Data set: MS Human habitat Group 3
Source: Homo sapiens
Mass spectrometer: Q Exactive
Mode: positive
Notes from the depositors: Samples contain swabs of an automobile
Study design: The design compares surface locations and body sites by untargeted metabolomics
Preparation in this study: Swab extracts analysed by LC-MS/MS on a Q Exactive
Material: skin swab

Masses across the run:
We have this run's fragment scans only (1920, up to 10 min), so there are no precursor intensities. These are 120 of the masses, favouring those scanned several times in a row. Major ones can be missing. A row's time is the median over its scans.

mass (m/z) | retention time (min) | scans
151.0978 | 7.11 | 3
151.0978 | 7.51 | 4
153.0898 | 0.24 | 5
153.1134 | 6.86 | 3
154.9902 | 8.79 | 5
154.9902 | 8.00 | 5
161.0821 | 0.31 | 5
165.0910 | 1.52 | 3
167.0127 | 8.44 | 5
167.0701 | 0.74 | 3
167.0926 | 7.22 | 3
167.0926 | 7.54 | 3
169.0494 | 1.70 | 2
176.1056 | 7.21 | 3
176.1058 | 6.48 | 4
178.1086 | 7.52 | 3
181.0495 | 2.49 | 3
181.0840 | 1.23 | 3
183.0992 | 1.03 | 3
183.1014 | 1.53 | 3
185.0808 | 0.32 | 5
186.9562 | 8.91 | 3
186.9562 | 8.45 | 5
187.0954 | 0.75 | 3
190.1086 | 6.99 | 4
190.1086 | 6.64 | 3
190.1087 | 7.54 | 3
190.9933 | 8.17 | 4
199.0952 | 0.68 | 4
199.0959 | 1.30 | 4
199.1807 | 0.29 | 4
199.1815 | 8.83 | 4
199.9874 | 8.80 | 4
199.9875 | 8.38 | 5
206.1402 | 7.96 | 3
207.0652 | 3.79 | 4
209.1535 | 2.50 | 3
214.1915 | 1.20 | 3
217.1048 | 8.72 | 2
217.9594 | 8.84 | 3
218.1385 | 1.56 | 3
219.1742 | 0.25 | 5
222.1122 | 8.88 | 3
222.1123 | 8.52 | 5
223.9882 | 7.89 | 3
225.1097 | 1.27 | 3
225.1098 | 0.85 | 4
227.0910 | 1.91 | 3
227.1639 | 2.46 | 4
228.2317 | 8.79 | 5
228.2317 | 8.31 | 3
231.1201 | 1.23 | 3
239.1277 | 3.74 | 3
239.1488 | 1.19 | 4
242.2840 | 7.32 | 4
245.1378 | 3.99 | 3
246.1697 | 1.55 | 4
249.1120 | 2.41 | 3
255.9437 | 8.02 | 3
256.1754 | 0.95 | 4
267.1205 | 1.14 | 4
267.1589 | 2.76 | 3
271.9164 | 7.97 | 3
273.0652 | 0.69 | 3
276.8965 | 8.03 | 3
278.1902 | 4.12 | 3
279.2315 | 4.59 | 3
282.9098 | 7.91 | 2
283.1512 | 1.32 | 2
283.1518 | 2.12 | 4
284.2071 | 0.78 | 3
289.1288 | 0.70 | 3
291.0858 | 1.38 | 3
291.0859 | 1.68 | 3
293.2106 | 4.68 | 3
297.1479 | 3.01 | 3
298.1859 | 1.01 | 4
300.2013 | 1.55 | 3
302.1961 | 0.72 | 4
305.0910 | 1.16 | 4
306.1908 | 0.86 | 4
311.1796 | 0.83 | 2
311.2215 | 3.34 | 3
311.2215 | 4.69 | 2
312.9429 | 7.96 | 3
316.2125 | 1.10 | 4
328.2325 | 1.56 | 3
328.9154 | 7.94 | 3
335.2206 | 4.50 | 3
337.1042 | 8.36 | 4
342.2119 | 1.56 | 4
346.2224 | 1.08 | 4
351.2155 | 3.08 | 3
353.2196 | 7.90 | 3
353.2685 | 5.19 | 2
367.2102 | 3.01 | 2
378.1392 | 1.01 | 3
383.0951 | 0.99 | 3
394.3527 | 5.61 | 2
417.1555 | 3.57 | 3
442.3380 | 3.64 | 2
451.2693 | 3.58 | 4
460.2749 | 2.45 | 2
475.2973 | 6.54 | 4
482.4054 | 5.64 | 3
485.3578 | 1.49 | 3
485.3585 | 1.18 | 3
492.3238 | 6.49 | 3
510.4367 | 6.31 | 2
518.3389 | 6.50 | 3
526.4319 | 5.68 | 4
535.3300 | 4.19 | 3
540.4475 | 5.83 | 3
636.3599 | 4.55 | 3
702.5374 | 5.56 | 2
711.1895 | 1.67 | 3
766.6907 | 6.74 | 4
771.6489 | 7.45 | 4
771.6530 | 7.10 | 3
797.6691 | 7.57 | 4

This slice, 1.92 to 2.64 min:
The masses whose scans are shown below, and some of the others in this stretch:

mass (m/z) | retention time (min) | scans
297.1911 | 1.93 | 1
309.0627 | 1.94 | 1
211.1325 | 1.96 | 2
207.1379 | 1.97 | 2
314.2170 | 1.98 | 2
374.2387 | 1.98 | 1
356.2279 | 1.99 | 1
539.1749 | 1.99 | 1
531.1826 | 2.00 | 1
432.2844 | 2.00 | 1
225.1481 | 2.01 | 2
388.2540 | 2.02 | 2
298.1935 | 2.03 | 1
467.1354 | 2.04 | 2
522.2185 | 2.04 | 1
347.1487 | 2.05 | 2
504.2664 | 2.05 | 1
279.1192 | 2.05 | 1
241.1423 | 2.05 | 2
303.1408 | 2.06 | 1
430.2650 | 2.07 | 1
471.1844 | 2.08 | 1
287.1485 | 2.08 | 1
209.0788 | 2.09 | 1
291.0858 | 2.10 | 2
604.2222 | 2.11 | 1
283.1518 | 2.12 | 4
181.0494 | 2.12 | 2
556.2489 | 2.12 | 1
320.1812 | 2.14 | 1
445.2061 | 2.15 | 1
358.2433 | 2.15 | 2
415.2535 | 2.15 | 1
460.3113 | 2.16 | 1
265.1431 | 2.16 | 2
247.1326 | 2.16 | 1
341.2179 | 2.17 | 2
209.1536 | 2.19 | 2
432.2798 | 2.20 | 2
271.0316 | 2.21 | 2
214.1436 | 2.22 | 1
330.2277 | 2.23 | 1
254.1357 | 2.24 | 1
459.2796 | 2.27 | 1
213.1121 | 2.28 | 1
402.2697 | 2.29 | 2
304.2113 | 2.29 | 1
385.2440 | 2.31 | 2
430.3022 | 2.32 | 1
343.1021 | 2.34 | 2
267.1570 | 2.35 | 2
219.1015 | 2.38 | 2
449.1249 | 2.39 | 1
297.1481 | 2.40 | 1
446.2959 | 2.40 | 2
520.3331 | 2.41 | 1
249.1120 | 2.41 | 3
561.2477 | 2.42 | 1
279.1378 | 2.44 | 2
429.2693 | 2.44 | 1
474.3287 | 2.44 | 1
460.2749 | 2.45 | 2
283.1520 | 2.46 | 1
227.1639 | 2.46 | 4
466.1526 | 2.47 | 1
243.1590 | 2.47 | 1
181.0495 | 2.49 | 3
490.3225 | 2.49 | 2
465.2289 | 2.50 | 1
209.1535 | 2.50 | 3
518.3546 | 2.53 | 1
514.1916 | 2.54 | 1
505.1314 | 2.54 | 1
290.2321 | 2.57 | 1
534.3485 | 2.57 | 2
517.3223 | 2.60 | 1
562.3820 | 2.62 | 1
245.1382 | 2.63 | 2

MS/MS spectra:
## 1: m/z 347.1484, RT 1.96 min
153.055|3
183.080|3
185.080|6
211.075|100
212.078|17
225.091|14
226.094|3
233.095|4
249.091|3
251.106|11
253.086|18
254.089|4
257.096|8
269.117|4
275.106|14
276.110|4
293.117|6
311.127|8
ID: Peaks explained: 275.106 C19H15O2+, 253.086 C16H13O3+, 225.091 C15H13O2+, 211.075 C14H11O2+. Tentatively Oc1ccc2cc1-c1cc(ccc1O)CC(O)C(O)CC(O)C(O)C2 or a related isomer (C19H22O6, [M+H]+). Confidence 0.51.
Structure candidates for C19H22O6 [M+H]+, most likely first: 0.35 Oc1ccc2cc1-c1cc(ccc1O)CC(O)C(O)CC(O)C(O)C2; 0.11 Oc1ccc2cc1-c1cc(ccc1O)CC(O)C(O)C(O)CC(O)C2; 0.54 other

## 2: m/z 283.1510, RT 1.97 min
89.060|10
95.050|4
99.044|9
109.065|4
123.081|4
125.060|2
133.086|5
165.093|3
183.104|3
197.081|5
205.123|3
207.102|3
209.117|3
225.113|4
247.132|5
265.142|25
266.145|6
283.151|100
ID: C13H24NaO5+; most likely C13H24O5 as [M+Na]+. No structure assigned. Confidence 0.81.

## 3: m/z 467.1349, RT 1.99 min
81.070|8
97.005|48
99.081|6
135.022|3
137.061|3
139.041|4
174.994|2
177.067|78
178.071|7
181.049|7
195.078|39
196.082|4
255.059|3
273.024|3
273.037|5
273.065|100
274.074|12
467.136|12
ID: By mass alone: 99.081 C6H11O+, 81.070 C6H9+.

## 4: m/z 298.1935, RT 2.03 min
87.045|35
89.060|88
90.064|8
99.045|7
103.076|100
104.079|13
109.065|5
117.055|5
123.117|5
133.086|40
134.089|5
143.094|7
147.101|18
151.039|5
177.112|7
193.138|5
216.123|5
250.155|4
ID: Tentatively hexaethylene glycol monomethyl ether, COCCOCCOCCOCCOCCOCCO (C13H28O7, [M+H]+). The selected precursor is its M+1 isotope peak. Confidence 0.63.

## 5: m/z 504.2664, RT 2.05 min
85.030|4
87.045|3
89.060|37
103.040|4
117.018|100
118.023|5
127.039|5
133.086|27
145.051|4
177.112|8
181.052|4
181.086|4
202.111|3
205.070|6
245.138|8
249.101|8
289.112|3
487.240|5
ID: By mass alone: 127.039 C6H7O3+, 117.018 C4H5O4+, 89.060 C4H9O2+. Possible markers: 89.060 (polyethylene glycol unit).

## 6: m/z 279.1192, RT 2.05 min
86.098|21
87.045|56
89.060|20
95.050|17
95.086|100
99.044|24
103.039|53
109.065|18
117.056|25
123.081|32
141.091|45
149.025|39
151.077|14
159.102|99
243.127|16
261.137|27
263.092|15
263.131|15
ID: By mass alone: 159.102 C8H15O3+, 141.091 C8H13O2+, 103.039 C4H7O3+, 95.086 C7H11+, 87.045 C4H7O2+.

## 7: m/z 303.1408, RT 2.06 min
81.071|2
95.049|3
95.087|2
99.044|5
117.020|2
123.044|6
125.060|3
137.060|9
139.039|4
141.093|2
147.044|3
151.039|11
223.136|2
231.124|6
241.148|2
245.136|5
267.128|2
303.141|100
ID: Ranked ion formulas (unconfirmed): C12H24NaO7+, score 0.12. By mass alone: 125.060 C7H9O2+, 123.044 C7H7O2+, 99.044 C5H7O2+, 95.049 C6H7O+, 81.071 C6H9+.

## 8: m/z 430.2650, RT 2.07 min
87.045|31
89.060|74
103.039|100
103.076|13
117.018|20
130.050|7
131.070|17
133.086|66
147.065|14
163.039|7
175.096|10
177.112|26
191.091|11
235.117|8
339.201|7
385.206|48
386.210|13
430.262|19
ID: Ion formula probably C18H40NO10+. Confidence 0.56.

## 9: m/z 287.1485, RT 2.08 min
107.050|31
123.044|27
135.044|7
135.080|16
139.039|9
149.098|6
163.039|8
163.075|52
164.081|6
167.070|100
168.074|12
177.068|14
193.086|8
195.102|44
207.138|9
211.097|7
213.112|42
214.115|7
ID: C14H23O6+; most likely C14H22O6 as [M+H]+. No structure assigned. Confidence 0.88.
Structure candidates for C14H22O6 [M+H]+, most likely first: 0.14 COc1cc(CCCO)cc(OC)c1OC(CO)CO; 0.86 other

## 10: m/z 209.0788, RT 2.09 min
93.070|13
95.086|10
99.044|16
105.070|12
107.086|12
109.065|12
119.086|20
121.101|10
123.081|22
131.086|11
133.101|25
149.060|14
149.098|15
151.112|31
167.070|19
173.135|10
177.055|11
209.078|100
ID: C9H14NaO4+; most likely C9H14O4 as [M+Na]+. No structure assigned. This ion alone may not settle the call. Confidence 0.81.

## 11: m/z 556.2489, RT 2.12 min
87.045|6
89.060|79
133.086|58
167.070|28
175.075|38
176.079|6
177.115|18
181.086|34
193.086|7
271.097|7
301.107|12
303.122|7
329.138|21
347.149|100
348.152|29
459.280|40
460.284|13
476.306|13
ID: By mass alone: 89.060 C4H9O2+, 87.045 C4H7O2+. Possible markers: 89.060 (polyethylene glycol unit).

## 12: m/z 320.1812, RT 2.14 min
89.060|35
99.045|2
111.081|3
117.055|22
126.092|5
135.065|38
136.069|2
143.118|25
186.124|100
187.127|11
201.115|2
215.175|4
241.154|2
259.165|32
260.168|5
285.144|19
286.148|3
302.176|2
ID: Ranked ion formulas (unconfirmed): C13H26N3O6+, score 0.47. Neutral losses: H2O + NH3 to 285.144. By mass alone: 143.118 C7H15N2O+, 117.055 C5H9O3+, 89.060 C4H9O2+. Possible markers: 89.060 (polyethylene glycol unit).

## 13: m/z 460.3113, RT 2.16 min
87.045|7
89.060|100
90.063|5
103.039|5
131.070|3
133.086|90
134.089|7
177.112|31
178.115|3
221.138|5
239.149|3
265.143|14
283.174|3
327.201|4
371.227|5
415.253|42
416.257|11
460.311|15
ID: Peaks explained: 415.253 C18H39O10+, 177.112 C8H17O4+, 89.060 C4H9O2+, 87.045 C4H7O2+. Tentatively PEG-10EO, CCOCCOCCOCCOCCOCCOCCOCCOCCOCCO (C20H42O10, [M+NH4]+). Confidence 0.55.
Structure candidates for C20H42O10 [M+NH4]+, most likely first: 0.55 PEG-10EO, CCOCCOCCOCCOCCOCCOCCOCCOCCOCCO; 0.45 other

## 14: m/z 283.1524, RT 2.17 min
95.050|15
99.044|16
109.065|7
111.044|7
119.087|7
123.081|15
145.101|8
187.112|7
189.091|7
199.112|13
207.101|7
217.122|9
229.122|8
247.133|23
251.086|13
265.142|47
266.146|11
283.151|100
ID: Neutral losses: H2O to 265.142, 2 H2O to 247.133, 3 H2O to 229.122. By mass alone: 145.101 C11H13+, 123.081 C8H11O+, 111.044 C6H7O2+, 109.065 C7H9O+, 99.044 C5H7O2+.

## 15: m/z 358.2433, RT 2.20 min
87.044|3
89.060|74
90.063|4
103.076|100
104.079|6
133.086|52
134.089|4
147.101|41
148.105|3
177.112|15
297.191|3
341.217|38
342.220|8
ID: Fragment formulas: 341.217 C15H33O8+, 147.101 C7H15O3+, 103.076 C5H11O2+, 89.060 C4H9O2+. Likely COCCOCCOCCOCCOCCOCCOCCO (C15H32O8, [M+NH4]+). Confidence 0.76.
Structure candidates for C15H32O8 [M+NH4]+, most likely first: 0.76 COCCOCCOCCOCCOCCOCCOCCO; 0.24 other

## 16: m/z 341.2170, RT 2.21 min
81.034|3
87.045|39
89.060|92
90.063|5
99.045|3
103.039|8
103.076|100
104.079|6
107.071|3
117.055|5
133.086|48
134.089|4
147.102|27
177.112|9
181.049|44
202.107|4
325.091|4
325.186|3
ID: Comes out with scan 15, and together they fit one molecule, C15H32O8, as [M+NH4]+ there and [M+H]+ here. Assigned ions: 147.102 C7H15O3+, 103.076 C5H11O2+, 89.060 C4H9O2+, 87.045 C4H7O2+. Tentatively COCCOCCOCCOCCOCCOCCOCCO (C15H32O8, [M+H]+). Confidence 0.67.
Structure candidates for C15H32O8 [M+H]+, most likely first: 0.67 COCCOCCOCCOCCOCCOCCOCCO; 0.33 other

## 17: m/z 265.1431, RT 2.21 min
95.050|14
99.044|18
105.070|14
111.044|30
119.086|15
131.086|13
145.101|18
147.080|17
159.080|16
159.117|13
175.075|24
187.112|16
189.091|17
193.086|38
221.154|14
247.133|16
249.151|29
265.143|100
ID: Peaks explained: 193.086 C11H13O3+, 175.075 C11H11O2+, 147.080 C10H11O+, 145.101 C11H13+, 111.044 C6H7O2+, 99.044 C5H7O2+. C15H21O4+; most likely C15H20O4 as [M+H]+. No structure assigned. Confidence 0.84.

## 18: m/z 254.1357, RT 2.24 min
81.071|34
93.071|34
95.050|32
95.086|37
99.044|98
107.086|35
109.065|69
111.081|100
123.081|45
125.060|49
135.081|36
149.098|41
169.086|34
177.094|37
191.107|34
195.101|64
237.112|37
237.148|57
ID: By mass alone: 111.081 C7H11O+, 99.044 C5H7O2+, 95.086 C7H11+, 81.071 C6H9+.

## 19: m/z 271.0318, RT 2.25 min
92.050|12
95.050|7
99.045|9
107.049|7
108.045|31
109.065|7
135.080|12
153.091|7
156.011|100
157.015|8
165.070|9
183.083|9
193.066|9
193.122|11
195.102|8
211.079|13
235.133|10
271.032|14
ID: Tentatively sulfamethizole, Cc1nnc(NS(=O)(=O)c2ccc(N)cc2)s1 or a related isomer (C9H10N4O2S2, [M+H]+). Confidence 0.68.
Structure candidates for C9H10N4O2S2 [M+H]+, most likely first: 0.27 sulfamethizole, Cc1nnc(NS(=O)(=O)c2ccc(N)cc2)s1; 0.05 Cc1nsc(NS(=O)(=O)c2ccc(N)cc2)n1; 0.68 other

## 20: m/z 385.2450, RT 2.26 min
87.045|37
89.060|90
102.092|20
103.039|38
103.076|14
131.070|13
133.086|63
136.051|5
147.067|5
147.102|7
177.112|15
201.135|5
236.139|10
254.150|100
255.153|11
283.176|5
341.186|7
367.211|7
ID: By mass alone: 103.076 C5H11O2+, 103.039 C4H7O3+, 102.092 C5H12NO+, 89.060 C4H9O2+, 87.045 C4H7O2+. Possible markers: 89.060 (polyethylene glycol unit).

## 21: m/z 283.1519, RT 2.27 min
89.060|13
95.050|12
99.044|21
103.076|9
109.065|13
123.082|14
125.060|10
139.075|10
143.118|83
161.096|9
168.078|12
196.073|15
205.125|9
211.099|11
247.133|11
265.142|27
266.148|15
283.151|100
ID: Ion formula probably C13H24NaO5+. This scan alone may not settle the call.

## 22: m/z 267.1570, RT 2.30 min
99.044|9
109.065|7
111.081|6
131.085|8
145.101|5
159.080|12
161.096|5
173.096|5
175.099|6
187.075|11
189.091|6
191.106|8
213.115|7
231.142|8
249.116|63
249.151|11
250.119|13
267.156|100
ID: Ion formula probably C13H24NaO4+. This scan alone may not settle the call.

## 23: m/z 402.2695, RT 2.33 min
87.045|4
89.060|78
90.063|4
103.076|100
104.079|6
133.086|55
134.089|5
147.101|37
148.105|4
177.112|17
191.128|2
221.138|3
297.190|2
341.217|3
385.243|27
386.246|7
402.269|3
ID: Likely COCCOCCOCCOCCOCCOCCOCCOCCO (C17H36O9, [M+NH4]+). Confidence 0.77. Class: Organooxygen compounds.
Structure candidates for C17H36O9 [M+NH4]+, most likely first: 0.77 COCCOCCOCCOCCOCCOCCOCCOCCO; 0.23 other

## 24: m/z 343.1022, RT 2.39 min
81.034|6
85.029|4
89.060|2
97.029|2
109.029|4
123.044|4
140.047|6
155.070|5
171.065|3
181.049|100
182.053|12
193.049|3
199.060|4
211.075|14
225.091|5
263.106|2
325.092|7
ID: Fragment formulas: 325.092 C15H17O8+, 211.075 C14H11O2+, 181.049 C9H9O4+, 155.070 C8H11O3+, 123.044 C7H7O2+, 81.034 C5H5O+. Tentatively COc1cc(C(=O)OCC2OC(O)C(O)C(O)C2O)cc(OC)c1O or a related isomer (C15H20O10, [M+H-H2O]+). Confidence 0.52.
Structure candidates for C15H20O10 [M+H-H2O]+, most likely first: 0.38 COc1cc(C(=O)OCC2OC(O)C(O)C(O)C2O)cc(OC)c1O; 0.06 Benzoic acid + 1O, 2MeO, O-Hex, COc1cc(C(=O)OC2OC(CO)C(O)C(O)C2O)cc(OC)c1O; 0.56 other

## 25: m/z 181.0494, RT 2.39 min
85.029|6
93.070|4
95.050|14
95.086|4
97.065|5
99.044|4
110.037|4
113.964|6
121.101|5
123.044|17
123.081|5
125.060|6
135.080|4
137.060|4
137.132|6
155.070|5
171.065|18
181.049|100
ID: The ion is C9H9O4+. May be an in-source fragment. Confidence 1.00.

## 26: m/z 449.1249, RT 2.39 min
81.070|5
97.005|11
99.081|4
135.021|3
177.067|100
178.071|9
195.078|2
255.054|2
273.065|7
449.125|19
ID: Tentatively CCC1(COP(C)(=O)OCC2(CC)COP(C)(=O)OC2)COP(C)(=O)OC1 (C15H31O9P3, [M+H]+). Confidence 0.67.
Structure candidates for C15H31O9P3 [M+H]+, most likely first: 0.67 CCC1(COP(C)(=O)OCC2(CC)COP(C)(=O)OC2)COP(C)(=O)OC1; 0.33 other

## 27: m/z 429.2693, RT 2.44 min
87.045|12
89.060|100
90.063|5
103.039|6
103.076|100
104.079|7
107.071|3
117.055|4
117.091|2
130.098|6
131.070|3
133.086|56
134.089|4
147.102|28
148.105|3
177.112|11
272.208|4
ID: Peaks explained: 177.112 C8H17O4+, 147.102 C7H15O3+, 103.076 C5H11O2+, 103.039 C4H7O3+, 89.060 C4H9O2+, 87.045 C4H7O2+. Likely nonaethylene glycol monomethyl ether, COCCOCCOCCOCCOCCOCCOCCOCCOCCO (C19H40O10, [M+H]+). Confidence 0.76.
Structure candidates for C19H40O10 [M+H]+, most likely first: 0.76 nonaethylene glycol monomethyl ether, COCCOCCOCCOCCOCCOCCOCCOCCOCCO; 0.24 other

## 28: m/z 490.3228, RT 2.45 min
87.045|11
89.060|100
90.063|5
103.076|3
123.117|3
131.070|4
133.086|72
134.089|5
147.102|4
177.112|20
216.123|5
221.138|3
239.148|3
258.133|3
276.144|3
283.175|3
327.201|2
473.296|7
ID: Peaks explained: 177.112 C8H17O4+, 89.060 C4H9O2+. Ion formula probably C21H48NO11+. Confidence 0.61.
Structure candidates for C21H44O11 [M+NH4]+, most likely first: 0.37 COCCOCCOCCOCCOCCOCCOCCOCCOCCOCCO; 0.63 other

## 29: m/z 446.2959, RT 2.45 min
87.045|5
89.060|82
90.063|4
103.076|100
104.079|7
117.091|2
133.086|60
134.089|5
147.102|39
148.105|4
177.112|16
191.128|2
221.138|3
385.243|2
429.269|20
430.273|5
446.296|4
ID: Comes out with scan 27, and together they fit one molecule, C19H40O10, as [M+H]+ there and [M+NH4]+ here. Likely nonaethylene glycol monomethyl ether, COCCOCCOCCOCCOCCOCCOCCOCCOCCO (C19H40O10, [M+NH4]+). Confidence 0.73. Class: Organooxygen compounds.
Structure candidates for C19H40O10 [M+NH4]+, most likely first: 0.73 nonaethylene glycol monomethyl ether, COCCOCCOCCOCCOCCOCCOCCOCCOCCO; 0.27 other

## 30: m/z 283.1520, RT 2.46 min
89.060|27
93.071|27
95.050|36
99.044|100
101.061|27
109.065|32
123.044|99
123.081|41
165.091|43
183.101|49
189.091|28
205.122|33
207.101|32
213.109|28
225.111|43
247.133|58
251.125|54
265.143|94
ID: Neutral losses: H2O to 265.143, 2 H2O to 247.133. By mass alone: 99.044 C5H7O2+, 89.060 C4H9O2+. Possible markers: 89.060 (polyethylene glycol unit).

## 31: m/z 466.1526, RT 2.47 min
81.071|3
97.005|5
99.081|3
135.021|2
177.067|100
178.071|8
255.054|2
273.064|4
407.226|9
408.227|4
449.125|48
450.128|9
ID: Elutes with scan 26, and together they fit one molecule, C15H31O9P3, as [M+H]+ there and [M+NH4]+ here. The ion is then C15H35NO9P3+.

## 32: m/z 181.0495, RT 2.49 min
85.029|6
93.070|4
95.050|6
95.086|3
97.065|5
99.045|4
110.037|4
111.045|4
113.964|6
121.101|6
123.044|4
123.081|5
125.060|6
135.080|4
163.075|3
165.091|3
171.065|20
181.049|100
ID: Peaks explained: 125.060 C7H9O2+, 97.065 C6H9O+, 95.050 C6H7O+, 85.029 C4H5O2+. Tentatively Syringic acid, COc1cc(C(=O)O)cc(OC)c1O (C9H10O5, [M+H-H2O]+). Confidence 0.56.
Structure candidates for C9H10O5 [M+H-H2O]+, most likely first: 0.56 Syringic acid, COc1cc(C(=O)O)cc(OC)c1O; 0.04 3-Hydroxy-4,5-dimethoxybenzoic acid, COc1cc(C(=O)O)cc(O)c1OC; 0.40 other

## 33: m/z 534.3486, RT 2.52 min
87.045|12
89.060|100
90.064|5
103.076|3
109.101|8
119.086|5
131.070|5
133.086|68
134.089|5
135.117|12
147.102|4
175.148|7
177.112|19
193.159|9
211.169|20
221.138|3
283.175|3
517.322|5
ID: C23H52NO12+; most likely C23H48O12 as [M+NH4]+. No structure assigned. Confidence 0.81.
Structure candidates for C23H48O12 [M+NH4]+, most likely first: 0.13 COCCOCCOCCOCCOCCOCCOCCOCCOCCOCCOCCO; 0.04 CC(O)COCCOCCOCCOCCOCCOCCOCCOCCOCCOCCO; 0.83 other

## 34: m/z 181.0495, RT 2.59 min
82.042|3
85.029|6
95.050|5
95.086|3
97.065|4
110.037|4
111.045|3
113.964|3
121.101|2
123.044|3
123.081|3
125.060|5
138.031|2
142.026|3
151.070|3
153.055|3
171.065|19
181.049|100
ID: Tentatively Syringic acid, COc1cc(C(=O)O)cc(OC)c1O (C9H10O5, [M+H-H2O]+). Confidence 0.56.
Structure candidates for C9H10O5 [M+H-H2O]+, most likely first: 0.56 Syringic acid, COc1cc(C(=O)O)cc(OC)c1O; 0.04 3-Hydroxy-4,5-dimethoxybenzoic acid, COc1cc(C(=O)O)cc(O)c1OC; 0.40 other

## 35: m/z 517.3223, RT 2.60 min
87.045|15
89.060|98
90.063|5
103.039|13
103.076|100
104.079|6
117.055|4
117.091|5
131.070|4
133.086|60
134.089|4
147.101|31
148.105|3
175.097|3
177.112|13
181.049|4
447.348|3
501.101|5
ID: Elutes with scan 33, and together they fit one molecule, C23H48O12, as [M+NH4]+ there and [M+H]+ here. Tentatively COCCOCCOCCOCCOCCOCCOCCOCCOCCOCCOCCO (C23H48O12, [M+H]+). Confidence 0.70.
Structure candidates for C23H48O12 [M+H]+, most likely first: 0.70 COCCOCCOCCOCCOCCOCCOCCOCCOCCOCCOCCO; 0.30 other

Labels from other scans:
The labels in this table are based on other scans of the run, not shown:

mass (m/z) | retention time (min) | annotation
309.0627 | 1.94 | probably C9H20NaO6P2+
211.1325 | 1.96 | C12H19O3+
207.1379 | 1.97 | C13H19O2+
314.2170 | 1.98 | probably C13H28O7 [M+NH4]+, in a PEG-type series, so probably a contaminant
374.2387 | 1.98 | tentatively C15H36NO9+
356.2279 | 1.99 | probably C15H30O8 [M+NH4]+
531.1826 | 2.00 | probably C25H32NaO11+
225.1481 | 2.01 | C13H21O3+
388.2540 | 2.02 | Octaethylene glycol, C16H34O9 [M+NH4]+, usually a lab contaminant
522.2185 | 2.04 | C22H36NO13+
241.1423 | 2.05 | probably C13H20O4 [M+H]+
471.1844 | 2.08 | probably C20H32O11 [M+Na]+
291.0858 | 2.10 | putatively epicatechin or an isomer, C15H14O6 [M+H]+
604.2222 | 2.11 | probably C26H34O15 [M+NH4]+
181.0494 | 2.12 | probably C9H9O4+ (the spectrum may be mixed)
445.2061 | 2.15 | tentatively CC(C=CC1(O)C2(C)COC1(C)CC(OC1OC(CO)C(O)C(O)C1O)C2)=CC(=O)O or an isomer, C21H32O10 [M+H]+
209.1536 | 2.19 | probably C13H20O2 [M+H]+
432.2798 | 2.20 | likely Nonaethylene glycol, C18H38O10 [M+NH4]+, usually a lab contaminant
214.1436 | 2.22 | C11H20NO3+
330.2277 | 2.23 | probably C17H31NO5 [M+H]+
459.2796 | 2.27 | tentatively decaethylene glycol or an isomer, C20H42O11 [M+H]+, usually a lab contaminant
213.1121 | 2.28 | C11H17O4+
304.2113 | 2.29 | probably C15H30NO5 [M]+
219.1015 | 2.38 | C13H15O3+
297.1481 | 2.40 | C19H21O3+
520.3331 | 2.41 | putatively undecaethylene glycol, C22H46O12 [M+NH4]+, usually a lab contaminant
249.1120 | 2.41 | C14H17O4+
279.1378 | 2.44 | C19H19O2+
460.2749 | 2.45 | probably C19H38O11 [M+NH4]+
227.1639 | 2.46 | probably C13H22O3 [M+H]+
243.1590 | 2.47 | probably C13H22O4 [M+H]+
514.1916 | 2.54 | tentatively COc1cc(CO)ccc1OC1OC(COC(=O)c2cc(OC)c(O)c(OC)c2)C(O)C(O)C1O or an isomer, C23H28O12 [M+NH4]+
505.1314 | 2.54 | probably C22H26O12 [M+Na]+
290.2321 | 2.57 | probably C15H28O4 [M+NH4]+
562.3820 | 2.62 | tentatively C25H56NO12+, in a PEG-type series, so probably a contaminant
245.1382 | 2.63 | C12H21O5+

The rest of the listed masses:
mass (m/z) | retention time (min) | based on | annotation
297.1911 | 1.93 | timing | probably [M+H]+ of the molecule that gives 314.2170 (C13H28O7), in a PEG-type series, so probably a contaminant
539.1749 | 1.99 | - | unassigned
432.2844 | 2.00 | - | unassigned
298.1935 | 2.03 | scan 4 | perhaps an isotope peak of C13H29O7+
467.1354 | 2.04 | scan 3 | unassigned
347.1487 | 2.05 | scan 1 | tentatively Oc1ccc2cc1-c1cc(ccc1O)CC(O)C(O)CC(O)C(O)C2 or an isomer, C19H22O6 [M+H]+
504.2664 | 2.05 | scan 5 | unassigned
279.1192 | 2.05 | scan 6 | unassigned
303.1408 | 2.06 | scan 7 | unassigned
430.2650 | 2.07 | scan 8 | tentatively C18H40NO10+
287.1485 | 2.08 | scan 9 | probably C14H22O6 [M+H]+
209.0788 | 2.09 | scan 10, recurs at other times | probably C9H14O4 [M+Na]+ (perhaps background, or a peak's tail)
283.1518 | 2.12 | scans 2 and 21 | probably C13H24O5 [M+Na]+
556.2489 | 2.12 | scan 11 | unassigned
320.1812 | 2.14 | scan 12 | unassigned
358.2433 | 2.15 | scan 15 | likely COCCOCCOCCOCCOCCOCCOCCO, C15H32O8 [M+NH4]+, usually a lab contaminant
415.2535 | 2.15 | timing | probably [M+H]+ of the molecule that gives 432.2798 (likely Nonaethylene glycol), usually a lab contaminant
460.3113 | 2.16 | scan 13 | tentatively PEG-10EO, C20H42O10 [M+NH4]+, usually a lab contaminant
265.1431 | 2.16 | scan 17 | probably C15H20O4 [M+H]+
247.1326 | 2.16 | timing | probably [M+H-H2O]+ of the molecule that gives 265.1431 (C15H20O4)
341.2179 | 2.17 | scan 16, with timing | probably [M+H]+ of the molecule that gives 358.2433 (likely COCCOCCOCCOCCOCCOCCOCCO), usually a lab contaminant
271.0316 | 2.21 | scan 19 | tentatively sulfamethizole or an isomer, C9H10N4O2S2 [M+H]+, often an added standard
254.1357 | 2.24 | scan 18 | unassigned
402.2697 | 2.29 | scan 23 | likely COCCOCCOCCOCCOCCOCCOCCOCCO, C17H36O9 [M+NH4]+, usually a lab contaminant
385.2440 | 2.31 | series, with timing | probably [M+H]+ of the molecule that gives 402.2697 (likely COCCOCCOCCOCCOCCOCCOCCOCCO), usually a lab contaminant
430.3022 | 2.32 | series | likely an ethoxylated polymer, in a series with steps of C2H4O
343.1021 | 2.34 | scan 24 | tentatively COc1cc(C(=O)OCC2OC(O)C(O)C(O)C2O)cc(OC)c1O or an isomer, C15H20O10 [M+H-H2O]+
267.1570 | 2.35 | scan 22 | tentatively C13H24NaO4+
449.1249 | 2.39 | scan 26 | tentatively CCC1(COP(C)(=O)OCC2(CC)COP(C)(=O)OC2)COP(C)(=O)OC1, C15H31O9P3 [M+H]+, usually a lab contaminant
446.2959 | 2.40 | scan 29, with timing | probably [M+NH4]+ of the molecule that gives 429.2693 (likely nonaethylene glycol monomethyl ether), usually a lab contaminant
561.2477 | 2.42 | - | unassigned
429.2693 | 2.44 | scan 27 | likely nonaethylene glycol monomethyl ether, C19H40O10 [M+H]+, usually a lab contaminant
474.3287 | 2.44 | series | likely an ethoxylated polymer, in a series with steps of C2H4O
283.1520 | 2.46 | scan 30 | unassigned
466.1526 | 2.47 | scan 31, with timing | probably [M+NH4]+ of the molecule that gives 449.1249 (C15H31O9P3), usually a lab contaminant
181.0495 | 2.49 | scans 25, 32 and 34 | tentatively Syringic acid, C9H10O5 [M+H-H2O]+
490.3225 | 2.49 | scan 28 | tentatively C21H48NO11+, in a PEG-type series, so probably a contaminant
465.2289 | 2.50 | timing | probably [M+Na]+ of the molecule that gives 460.2749 (C19H38O11)
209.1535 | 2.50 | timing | probably [M+H-H2O]+ of the molecule that gives 227.1639 (C13H22O3)
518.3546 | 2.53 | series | likely an ethoxylated polymer, in a series with steps of C2H4O
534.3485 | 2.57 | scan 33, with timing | probably [M+NH4]+ of the molecule that gives 517.3223 (tentatively COCCOCCOCCOCCOCCOCCOCCOCCOCCOCCOCCO), usually a lab contaminant
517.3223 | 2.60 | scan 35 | tentatively COCCOCCOCCOCCOCCOCCOCCOCCOCCOCCOCCO, C23H48O12 [M+H]+, usually a lab contaminant

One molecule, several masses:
- At 1.98 min, 2 masses probably come from one molecule, C13H28O7, in a PEG-type series, so probably a contaminant: 314.2170 [M+NH4]+ and 297.1911 [M+H]+.
- At 2.15 min, 2 masses probably come from one molecule, likely COCCOCCOCCOCCOCCOCCOCCO (C15H32O8), usually a lab contaminant: 358.2433 [M+NH4]+ and 341.2179 [M+H]+.
- At 2.16 min, 2 masses probably come from one molecule, C15H20O4: 265.1431 [M+H]+ and 247.1326 [M+H-H2O]+.
- At 2.20 min, 2 masses probably come from one molecule, likely Nonaethylene glycol (C18H38O10), usually a lab contaminant: 432.2798 [M+NH4]+ and 415.2535 [M+H]+.
- At 2.29 min, 2 masses probably come from one molecule, likely COCCOCCOCCOCCOCCOCCOCCOCCO (C17H36O9), usually a lab contaminant: 402.2697 [M+NH4]+ and 385.2440 [M+H]+.
- At 2.39 min, 2 masses probably come from one molecule, tentatively CCC1(COP(C)(=O)OCC2(CC)COP(C)(=O)OC2)COP(C)(=O)OC1 (C15H31O9P3), usually a lab contaminant: 449.1249 [M+H]+ and 466.1526 [M+NH4]+.
- At 2.44 min, 2 masses probably come from one molecule, likely nonaethylene glycol monomethyl ether (C19H40O10), usually a lab contaminant: 429.2693 [M+H]+ and 446.2959 [M+NH4]+.
- At 2.45 min, 2 masses probably come from one molecule, C19H38O11: 460.2749 [M+NH4]+ and 465.2289 [M+Na]+.
- At 2.46 min, 2 masses probably come from one molecule, C13H22O3: 227.1639 [M+H]+ and 209.1535 [M+H-H2O]+.
- At 2.60 min, 2 masses probably come from one molecule, tentatively COCCOCCOCCOCCOCCOCCOCCOCCOCCOCCOCCO (C23H48O12), usually a lab contaminant: 517.3223 [M+H]+ and 534.3485 [M+NH4]+.